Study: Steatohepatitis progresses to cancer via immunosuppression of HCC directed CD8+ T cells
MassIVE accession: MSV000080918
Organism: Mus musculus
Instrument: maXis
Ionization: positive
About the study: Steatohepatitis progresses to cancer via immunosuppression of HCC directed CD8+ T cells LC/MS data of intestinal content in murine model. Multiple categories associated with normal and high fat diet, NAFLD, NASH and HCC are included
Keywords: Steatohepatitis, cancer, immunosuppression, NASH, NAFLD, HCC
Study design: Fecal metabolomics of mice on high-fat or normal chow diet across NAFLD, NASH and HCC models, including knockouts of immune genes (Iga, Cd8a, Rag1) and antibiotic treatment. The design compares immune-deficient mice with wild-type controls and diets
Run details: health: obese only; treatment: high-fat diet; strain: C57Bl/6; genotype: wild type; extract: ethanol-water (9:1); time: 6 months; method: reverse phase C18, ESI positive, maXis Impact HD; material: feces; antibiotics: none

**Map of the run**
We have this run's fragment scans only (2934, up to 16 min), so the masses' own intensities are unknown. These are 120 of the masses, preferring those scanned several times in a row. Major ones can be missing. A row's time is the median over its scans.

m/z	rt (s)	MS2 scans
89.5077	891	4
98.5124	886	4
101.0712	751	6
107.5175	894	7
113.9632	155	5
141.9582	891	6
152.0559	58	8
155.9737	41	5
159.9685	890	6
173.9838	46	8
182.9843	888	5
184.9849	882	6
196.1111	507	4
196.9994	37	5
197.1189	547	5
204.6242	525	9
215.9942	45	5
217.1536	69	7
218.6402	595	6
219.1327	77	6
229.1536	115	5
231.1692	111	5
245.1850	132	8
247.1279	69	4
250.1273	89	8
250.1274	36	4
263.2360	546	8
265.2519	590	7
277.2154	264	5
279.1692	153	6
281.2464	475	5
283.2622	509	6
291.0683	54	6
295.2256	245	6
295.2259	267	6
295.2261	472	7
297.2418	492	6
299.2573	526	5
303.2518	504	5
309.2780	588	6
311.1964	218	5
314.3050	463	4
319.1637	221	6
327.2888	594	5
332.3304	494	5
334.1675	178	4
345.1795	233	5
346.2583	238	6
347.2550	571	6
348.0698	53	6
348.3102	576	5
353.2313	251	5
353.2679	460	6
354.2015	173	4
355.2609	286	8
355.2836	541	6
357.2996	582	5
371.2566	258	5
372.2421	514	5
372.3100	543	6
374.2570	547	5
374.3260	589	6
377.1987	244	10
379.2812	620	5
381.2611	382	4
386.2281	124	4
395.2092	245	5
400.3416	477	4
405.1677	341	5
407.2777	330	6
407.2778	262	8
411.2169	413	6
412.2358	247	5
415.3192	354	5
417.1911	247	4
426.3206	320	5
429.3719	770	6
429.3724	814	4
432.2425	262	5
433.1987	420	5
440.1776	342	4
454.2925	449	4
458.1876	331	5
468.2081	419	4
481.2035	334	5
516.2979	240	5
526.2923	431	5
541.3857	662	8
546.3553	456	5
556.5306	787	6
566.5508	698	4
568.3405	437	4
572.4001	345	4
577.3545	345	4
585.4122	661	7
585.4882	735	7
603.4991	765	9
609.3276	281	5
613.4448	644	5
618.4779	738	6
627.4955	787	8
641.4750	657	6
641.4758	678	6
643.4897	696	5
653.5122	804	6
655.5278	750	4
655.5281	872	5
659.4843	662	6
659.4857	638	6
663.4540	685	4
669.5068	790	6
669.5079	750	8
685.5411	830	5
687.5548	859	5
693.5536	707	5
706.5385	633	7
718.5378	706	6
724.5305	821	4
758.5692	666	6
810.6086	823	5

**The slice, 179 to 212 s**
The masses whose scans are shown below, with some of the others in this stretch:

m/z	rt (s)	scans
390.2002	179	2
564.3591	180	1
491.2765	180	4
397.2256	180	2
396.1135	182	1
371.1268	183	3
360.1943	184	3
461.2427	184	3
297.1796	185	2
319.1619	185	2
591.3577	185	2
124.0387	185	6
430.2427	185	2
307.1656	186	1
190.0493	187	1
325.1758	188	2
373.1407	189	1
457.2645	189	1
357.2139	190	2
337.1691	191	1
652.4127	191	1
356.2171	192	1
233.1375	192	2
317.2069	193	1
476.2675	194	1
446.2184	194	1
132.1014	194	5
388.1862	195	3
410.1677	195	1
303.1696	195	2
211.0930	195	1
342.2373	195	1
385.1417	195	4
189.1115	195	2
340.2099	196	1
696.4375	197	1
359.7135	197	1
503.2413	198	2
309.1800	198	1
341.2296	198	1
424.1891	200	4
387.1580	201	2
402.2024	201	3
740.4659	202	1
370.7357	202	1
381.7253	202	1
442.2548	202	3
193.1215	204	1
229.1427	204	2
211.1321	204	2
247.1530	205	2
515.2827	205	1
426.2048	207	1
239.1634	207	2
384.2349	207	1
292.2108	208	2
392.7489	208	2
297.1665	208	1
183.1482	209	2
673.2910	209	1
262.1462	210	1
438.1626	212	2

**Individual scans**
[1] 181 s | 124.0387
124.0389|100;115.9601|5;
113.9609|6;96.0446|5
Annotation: Tentative composition C6H6NO2+. A better scan would help confirm this.

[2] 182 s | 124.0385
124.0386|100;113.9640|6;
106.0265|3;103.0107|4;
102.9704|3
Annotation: The ion is C6H6NO2+. A better scan would help confirm this.

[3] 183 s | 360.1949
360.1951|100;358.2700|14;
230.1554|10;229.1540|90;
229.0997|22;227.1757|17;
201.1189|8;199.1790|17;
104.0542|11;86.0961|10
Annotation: Likely formula C16H29N3O4S ([M+H]+, ion C16H30N3O4S+).
Possible structures for C16H29N3O4S [M+H]+ (probability): 38% Met-Pro-Ile, CCC(C)C(NC(=O)C1CCCN1C(=O)C(N)CCSC)C(=O)O; 11% Met-Pro-Leu, CSCCC(N)C(=O)N1CCCC1C(=O)NC(CC(C)C)C(=O)O; 5% CSCCC(N)C(=O)N1CCC(C(=O)NC(C(=O)O)C(C)C)CC1; 46% something else
Peak assignments: m/z 86.0961 C5H12N+; m/z 199.1790 C11H23N2O+; m/z 227.1757 C12H23N2O2+; m/z 229.0997 C10H17N2O2S+; m/z 229.1540 C11H21N2O3+; m/z 360.1951 precursor

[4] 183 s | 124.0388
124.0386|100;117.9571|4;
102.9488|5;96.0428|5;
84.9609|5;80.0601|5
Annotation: Tentative composition C6H6NO2+.

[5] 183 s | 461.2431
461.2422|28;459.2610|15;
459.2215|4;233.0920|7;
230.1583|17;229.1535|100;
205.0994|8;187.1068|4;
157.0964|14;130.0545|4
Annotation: Likely formula C20H36N4O6S ([M+H]+, ion C20H37N4O6S+). Class: Carboxylic acids and derivatives. A better scan would help confirm this.
Possible structures for C20H36N4O6S [M+H]+ (probability): 11% CCC(C)C(NC(=O)C1CCCN1C(=O)C(CCSC)NC(=O)C(N)C(C)O)C(=O)O (in silico); 5% CSCCC(NC(=O)C(N)C(C)O)C(=O)N1CCCC1C(=O)NC(CC(C)C)C(=O)O (in silico); 84% something else
Peak assignments: m/z 157.0964 C7H13N2O2+; m/z 187.1068 C8H15N2O3+; m/z 205.0994 C8H17N2O2S+; m/z 229.1535 C11H21N2O3+; m/z 233.0920 C12H13N2O3+; m/z 461.2422 precursor

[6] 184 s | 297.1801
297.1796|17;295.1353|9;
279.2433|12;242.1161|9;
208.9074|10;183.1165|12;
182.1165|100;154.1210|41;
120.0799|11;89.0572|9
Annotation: Likely formula C15H24N2O4 ([M+H]+, ion C15H25N2O4+).
Peak assignments: m/z 120.0799 C8H10N+; m/z 182.1165 C10H16NO2+; m/z 183.1165 C14H15+; m/z 297.1796 precursor

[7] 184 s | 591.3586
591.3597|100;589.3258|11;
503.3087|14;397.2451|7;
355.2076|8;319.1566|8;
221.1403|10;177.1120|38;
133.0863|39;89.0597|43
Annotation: Low-mass fragments fit 133.0863 C6H13O3+, 89.0597 C4H9O2+.

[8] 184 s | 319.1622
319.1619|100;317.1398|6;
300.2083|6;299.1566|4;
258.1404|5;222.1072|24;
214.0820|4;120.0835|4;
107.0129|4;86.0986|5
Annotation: Appears at about the same time as scan 6, and the two masses fit one molecule, C15H24N2O4, as [M+H]+ there and [M+Na]+ here. That would make the ion C15H24N2NaO4+.

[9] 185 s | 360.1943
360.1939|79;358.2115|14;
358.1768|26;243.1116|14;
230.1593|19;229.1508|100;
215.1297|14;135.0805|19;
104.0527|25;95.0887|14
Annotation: Tentative composition C16H30N3O4S+. A better scan would help confirm this.

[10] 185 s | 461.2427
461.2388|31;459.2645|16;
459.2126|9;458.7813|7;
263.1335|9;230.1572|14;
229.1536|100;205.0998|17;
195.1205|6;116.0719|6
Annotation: Likely formula C20H36N4O6S ([M+H]+, ion C20H37N4O6S+). Class: Carboxylic acids and derivatives. A better scan would help confirm this.
Possible structures for C20H36N4O6S [M+H]+ (probability): 11% CCC(C)C(NC(=O)C1CCCN1C(=O)C(CCSC)NC(=O)C(N)C(C)O)C(=O)O (in silico); 5% CSCCC(NC(=O)C(N)C(C)O)C(=O)N1CCCC1C(=O)NC(CC(C)C)C(=O)O (in silico); 84% something else
Peak assignments: m/z 195.1205 C12H19S+; m/z 229.1536 C11H21N2O3+; m/z 263.1335 C9H19N4O5+; m/z 461.2388 precursor

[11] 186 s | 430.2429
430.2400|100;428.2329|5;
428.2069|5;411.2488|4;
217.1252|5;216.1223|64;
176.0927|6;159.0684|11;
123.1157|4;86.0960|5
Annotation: [M+H]+ of C21H35NO8, probably COC(=O)CCC(=O)OCCN1C(C)(C)CC(OC(=O)CCC(=O)OC)CC1(C)C. A better scan would help confirm this.
Possible structures for C21H35NO8 [M+H]+ (probability): 73% COC(=O)CCC(=O)OCCN1C(C)(C)CC(OC(=O)CCC(=O)OC)CC1(C)C; 27% something else
Peak assignments: m/z 86.0960 C5H12N+; m/z 123.1157 C9H15+; m/z 159.0684 C10H9NO+•; m/z 216.1223 C10H18NO4+; m/z 430.2400 precursor

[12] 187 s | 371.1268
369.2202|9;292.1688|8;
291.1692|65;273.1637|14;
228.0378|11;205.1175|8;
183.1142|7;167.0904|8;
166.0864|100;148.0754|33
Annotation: Mass differences fit SO3 to 291.1692. Low-mass fragments fit 166.0864 C9H12NO2+.

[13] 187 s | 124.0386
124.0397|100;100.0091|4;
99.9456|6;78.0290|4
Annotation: Tentative composition C6H6NO2+.

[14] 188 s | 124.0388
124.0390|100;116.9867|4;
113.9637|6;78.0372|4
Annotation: The ion is C6H6NO2+.

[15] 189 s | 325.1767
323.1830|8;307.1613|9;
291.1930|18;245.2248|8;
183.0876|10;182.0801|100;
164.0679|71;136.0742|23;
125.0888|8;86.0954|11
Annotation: Tentative composition C16H25N2O5+. This ion alone may not settle the call.
Peak assignments: m/z 86.0954 C5H12N+; m/z 182.0801 C9H12NO3+; m/z 183.0876 C9H13NO3+•

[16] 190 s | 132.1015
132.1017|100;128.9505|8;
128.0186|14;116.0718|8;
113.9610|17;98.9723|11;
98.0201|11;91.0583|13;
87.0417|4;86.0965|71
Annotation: Likely formula C6H13NO2 ([M+H]+, ion C6H14NO2+).

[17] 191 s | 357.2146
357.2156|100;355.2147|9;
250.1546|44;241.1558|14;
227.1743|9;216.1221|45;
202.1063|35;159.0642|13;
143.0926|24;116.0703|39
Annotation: Low-mass fragments fit 116.0703 C5H10NO2+.

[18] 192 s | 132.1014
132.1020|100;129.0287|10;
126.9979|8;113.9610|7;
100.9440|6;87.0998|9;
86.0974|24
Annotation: The ion is C6H14NO2+. A better scan would help confirm this.

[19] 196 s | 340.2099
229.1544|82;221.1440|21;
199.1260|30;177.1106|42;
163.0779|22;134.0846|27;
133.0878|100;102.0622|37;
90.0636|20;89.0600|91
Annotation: Low-mass fragments fit 89.0600 C4H9O2+.

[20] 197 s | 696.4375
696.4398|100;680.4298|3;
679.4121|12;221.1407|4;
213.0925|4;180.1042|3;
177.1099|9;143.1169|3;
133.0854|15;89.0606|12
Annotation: Tentative composition C30H66NO16+.

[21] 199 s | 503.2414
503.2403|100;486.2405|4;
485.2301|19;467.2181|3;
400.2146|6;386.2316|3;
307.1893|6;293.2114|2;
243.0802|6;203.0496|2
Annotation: Tentative composition C26H40NaO6S+. This ion alone may not settle the call.
Peak assignments: m/z 293.2114 C18H29O3+; m/z 307.1893 C18H27O4+; m/z 485.2301 C26H38NaO5S+; m/z 486.2405 C26H39NaO5S+•; m/z 503.2403 precursor

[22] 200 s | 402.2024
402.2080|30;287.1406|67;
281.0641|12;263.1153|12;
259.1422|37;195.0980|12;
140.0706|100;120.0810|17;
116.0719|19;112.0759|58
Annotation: Tentative composition C21H28N3O5+.
Possible structures for C21H27N3O5 [M+H]+ (probability): 11% CC(=O)N1CCCC1C(=O)NC(Cc1ccccc1)C(=O)N1CCCC1C(=O)O (in silico); 89% something else
Peak assignments: m/z 112.0759 C6H10NO+; m/z 120.0810 C8H10N+; m/z 140.0706 C7H10NO2+; m/z 195.0980 C6H15N2O5+; m/z 259.1422 C15H19N2O2+; m/z 263.1153 C14H17NO4+•; m/z 287.1406 C19H17N3+•

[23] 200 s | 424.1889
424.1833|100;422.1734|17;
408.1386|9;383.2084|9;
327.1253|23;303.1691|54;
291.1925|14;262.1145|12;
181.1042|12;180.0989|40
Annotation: Formula candidates: C20H30N3O5S+, score 0.11.

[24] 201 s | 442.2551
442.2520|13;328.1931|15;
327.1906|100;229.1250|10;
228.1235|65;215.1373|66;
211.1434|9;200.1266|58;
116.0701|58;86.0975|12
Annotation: Tentatively COC(=O)CCC(=O)NC(CC(C)C)C(=O)NC(C(=O)N1CCCC1C(=O)O)C(C)C or a related isomer (C21H35N3O7, [M+H]+). Class: Carboxylic acids and derivatives.
Possible structures for C21H35N3O7 [M+H]+ (probability): 11% COC(=O)CCC(=O)NC(CC(C)C)C(=O)NC(C(=O)N1CCCC1C(=O)O)C(C)C; 3% CC(C)CC(NC(=O)CCCC(=O)O)C(=O)NC(C(=O)N1CCCC1C(=O)O)C(C)C (in silico); 86% something else
Peak assignments: m/z 116.0701 C5H10NO2+; m/z 200.1266 C10H18NO3+; m/z 211.1434 C11H19N2O2+; m/z 215.1373 C10H19N2O3+; m/z 228.1235 C11H18NO4+; m/z 327.1906 C16H27N2O5+; m/z 442.2520 precursor

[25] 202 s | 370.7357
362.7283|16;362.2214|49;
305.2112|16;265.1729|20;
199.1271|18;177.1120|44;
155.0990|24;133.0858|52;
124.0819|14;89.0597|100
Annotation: Low-mass fragments fit 133.0858 C6H13O3+, 89.0597 C4H9O2+.

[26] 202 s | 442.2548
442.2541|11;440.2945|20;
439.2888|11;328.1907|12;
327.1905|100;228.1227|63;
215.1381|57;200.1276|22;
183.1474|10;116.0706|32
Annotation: Tentatively COC(=O)CCC(=O)NC(CC(C)C)C(=O)NC(C(=O)N1CCCC1C(=O)O)C(C)C or a related isomer (C21H35N3O7, [M+H]+). Class: Carboxylic acids and derivatives.
Possible structures for C21H35N3O7 [M+H]+ (probability): 11% COC(=O)CCC(=O)NC(CC(C)C)C(=O)NC(C(=O)N1CCCC1C(=O)O)C(C)C; 3% CC(C)CC(NC(=O)CCCC(=O)O)C(=O)NC(C(=O)N1CCCC1C(=O)O)C(C)C (in silico); 86% something else
Peak assignments: m/z 116.0706 C5H10NO2+; m/z 200.1276 C10H18NO3+; m/z 215.1381 C10H19N2O3+; m/z 228.1227 C11H18NO4+; m/z 327.1905 C16H27N2O5+; m/z 328.1907 C20H26NO3+; m/z 442.2541 precursor

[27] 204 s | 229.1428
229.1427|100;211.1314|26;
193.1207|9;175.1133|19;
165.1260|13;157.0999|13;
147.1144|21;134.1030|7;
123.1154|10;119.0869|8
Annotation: The ion is C12H21O4+.

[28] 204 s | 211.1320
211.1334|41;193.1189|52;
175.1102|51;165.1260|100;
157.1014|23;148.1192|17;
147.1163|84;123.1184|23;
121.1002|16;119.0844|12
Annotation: The ion is C12H19O3+. A better scan would help confirm this.
Peak assignments: m/z 119.0844 C9H11+; m/z 121.1002 C9H13+; m/z 147.1163 C11H15+; m/z 157.1014 C12H13+; m/z 165.1260 C11H17O+; m/z 211.1334 precursor

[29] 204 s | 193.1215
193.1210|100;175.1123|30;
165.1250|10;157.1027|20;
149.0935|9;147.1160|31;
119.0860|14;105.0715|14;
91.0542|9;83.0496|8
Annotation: Likely formula C12H16O2 ([M+H]+, ion C12H17O2+).

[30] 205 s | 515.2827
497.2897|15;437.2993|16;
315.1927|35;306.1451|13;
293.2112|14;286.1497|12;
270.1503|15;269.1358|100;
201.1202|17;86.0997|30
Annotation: The ion is C24H44NaO10+. This ion alone may not settle the call. Some main peaks are unassigned, so the spectrum may be mixed.

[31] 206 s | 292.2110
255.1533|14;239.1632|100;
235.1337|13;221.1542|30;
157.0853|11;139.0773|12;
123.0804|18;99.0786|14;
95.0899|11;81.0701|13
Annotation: Tentative composition C14H30NO5+.
Peak assignments: m/z 81.0701 C6H9+; m/z 123.0804 C8H11O+; m/z 157.0853 C8H13O3+; m/z 221.1542 C14H21O2+; m/z 239.1632 C14H23O3+

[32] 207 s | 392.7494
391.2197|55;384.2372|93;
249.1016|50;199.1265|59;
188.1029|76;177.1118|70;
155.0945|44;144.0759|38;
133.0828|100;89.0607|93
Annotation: Low-mass fragments fit 144.0759 C5H10N3O2+.

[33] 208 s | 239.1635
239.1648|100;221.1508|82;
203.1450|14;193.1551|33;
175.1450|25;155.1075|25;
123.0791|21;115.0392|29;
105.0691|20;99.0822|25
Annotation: Likely formula C14H22O3 ([M+H]+, ion C14H23O3+).

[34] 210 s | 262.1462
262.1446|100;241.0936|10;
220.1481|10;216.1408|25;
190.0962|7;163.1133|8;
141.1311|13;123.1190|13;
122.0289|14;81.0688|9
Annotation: Mass differences fit CH2O2 to 216.1408. Low-mass fragments fit 81.0688 C6H9+.

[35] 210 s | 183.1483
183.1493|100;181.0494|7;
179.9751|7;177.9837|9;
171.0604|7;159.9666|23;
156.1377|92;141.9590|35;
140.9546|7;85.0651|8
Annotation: Likely formula C10H18N2O ([M+H]+, ion C10H19N2O+). A better scan would help confirm this.
Peak assignments: m/z 85.0651 C5H9O+; m/z 156.1377 C9H18NO+; m/z 183.1493 precursor

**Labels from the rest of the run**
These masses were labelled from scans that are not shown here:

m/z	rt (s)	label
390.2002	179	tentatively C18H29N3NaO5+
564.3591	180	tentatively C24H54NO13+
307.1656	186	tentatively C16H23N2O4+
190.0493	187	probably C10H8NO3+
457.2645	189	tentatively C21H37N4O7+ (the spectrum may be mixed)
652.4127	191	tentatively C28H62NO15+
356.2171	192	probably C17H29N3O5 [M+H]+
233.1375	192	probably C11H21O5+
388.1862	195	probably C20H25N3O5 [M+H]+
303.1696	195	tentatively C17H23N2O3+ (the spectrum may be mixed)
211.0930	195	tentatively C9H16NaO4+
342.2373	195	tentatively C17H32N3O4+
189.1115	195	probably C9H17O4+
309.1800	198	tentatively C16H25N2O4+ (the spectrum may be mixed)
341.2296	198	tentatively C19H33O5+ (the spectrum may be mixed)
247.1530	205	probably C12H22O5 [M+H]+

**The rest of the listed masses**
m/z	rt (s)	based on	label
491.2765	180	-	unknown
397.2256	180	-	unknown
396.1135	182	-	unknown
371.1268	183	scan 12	unknown
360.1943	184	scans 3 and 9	probably C16H29N3O4S [M+H]+
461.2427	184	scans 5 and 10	probably C20H36N4O6S [M+H]+
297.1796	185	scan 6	probably C15H24N2O4 [M+H]+
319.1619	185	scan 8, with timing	probably [M+Na]+ of the molecule that gives 297.1796 (C15H24N2O4)
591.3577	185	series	likely a PEG-type polymer or detergent, one of a series 44.026 Da apart in neutral mass
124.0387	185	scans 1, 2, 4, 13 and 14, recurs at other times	tentatively C6H6NO2+ (perhaps background, or a peak's tail)
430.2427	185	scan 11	likely COC(=O)CCC(=O)OCCN1C(C)(C)CC(OC(=O)CCC(=O)OC)CC1(C)C, C21H35NO8 [M+H]+, usually a lab contaminant
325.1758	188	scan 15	tentatively C16H25N2O5+
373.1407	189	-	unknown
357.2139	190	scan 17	unknown
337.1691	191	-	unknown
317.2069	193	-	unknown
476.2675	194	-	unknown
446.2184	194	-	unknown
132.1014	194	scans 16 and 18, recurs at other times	probably C6H13NO2 [M+H]+ (perhaps background, or a peak's tail)
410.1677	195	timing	probably [M+Na]+ of the molecule that gives 388.1862 (C20H25N3O5)
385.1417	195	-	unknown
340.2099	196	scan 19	unknown
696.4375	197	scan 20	tentatively C30H66NO16+
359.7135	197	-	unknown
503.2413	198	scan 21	tentatively C26H40NaO6S+
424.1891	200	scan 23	unknown
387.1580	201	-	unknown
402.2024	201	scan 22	tentatively C21H28N3O5+
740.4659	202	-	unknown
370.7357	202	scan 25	unknown
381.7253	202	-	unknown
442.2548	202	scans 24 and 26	tentatively COC(=O)CCC(=O)NC(CC(C)C)C(=O)NC(C(=O)N1CCCC1C(=O)O)C(C)C or an isomer, C21H35N3O7 [M+H]+
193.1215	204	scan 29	probably C12H16O2 [M+H]+
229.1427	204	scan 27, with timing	probably [M+H-H2O]+ of the molecule that gives 247.1530 (C12H22O5)
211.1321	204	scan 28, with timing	probably [M+H-2H2O]+ of the molecule that gives 247.1530 (C12H22O5)
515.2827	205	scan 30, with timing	probably [2M+Na]+ of the molecule that gives 247.1530 (C12H22O5)
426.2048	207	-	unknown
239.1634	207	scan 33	probably C14H22O3 [M+H]+
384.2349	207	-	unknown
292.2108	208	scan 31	tentatively C14H30NO5+
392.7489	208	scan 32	unknown
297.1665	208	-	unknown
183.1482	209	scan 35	probably C10H18N2O [M+H]+
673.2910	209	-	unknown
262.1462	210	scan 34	unknown
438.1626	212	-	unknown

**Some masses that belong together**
- At 185 s, 2 masses probably come from one molecule, C15H24N2O4: 297.1796 [M+H]+ and 319.1619 [M+Na]+.
- At 195 s, 2 masses probably come from one molecule, C20H25N3O5: 388.1862 [M+H]+ and 410.1677 [M+Na]+.
- At 205 s, 4 masses probably come from one molecule, C12H22O5: 247.1530 [M+H]+, 229.1427 [M+H-H2O]+, 211.1321 [M+H-2H2O]+ and 515.2827 [2M+Na]+.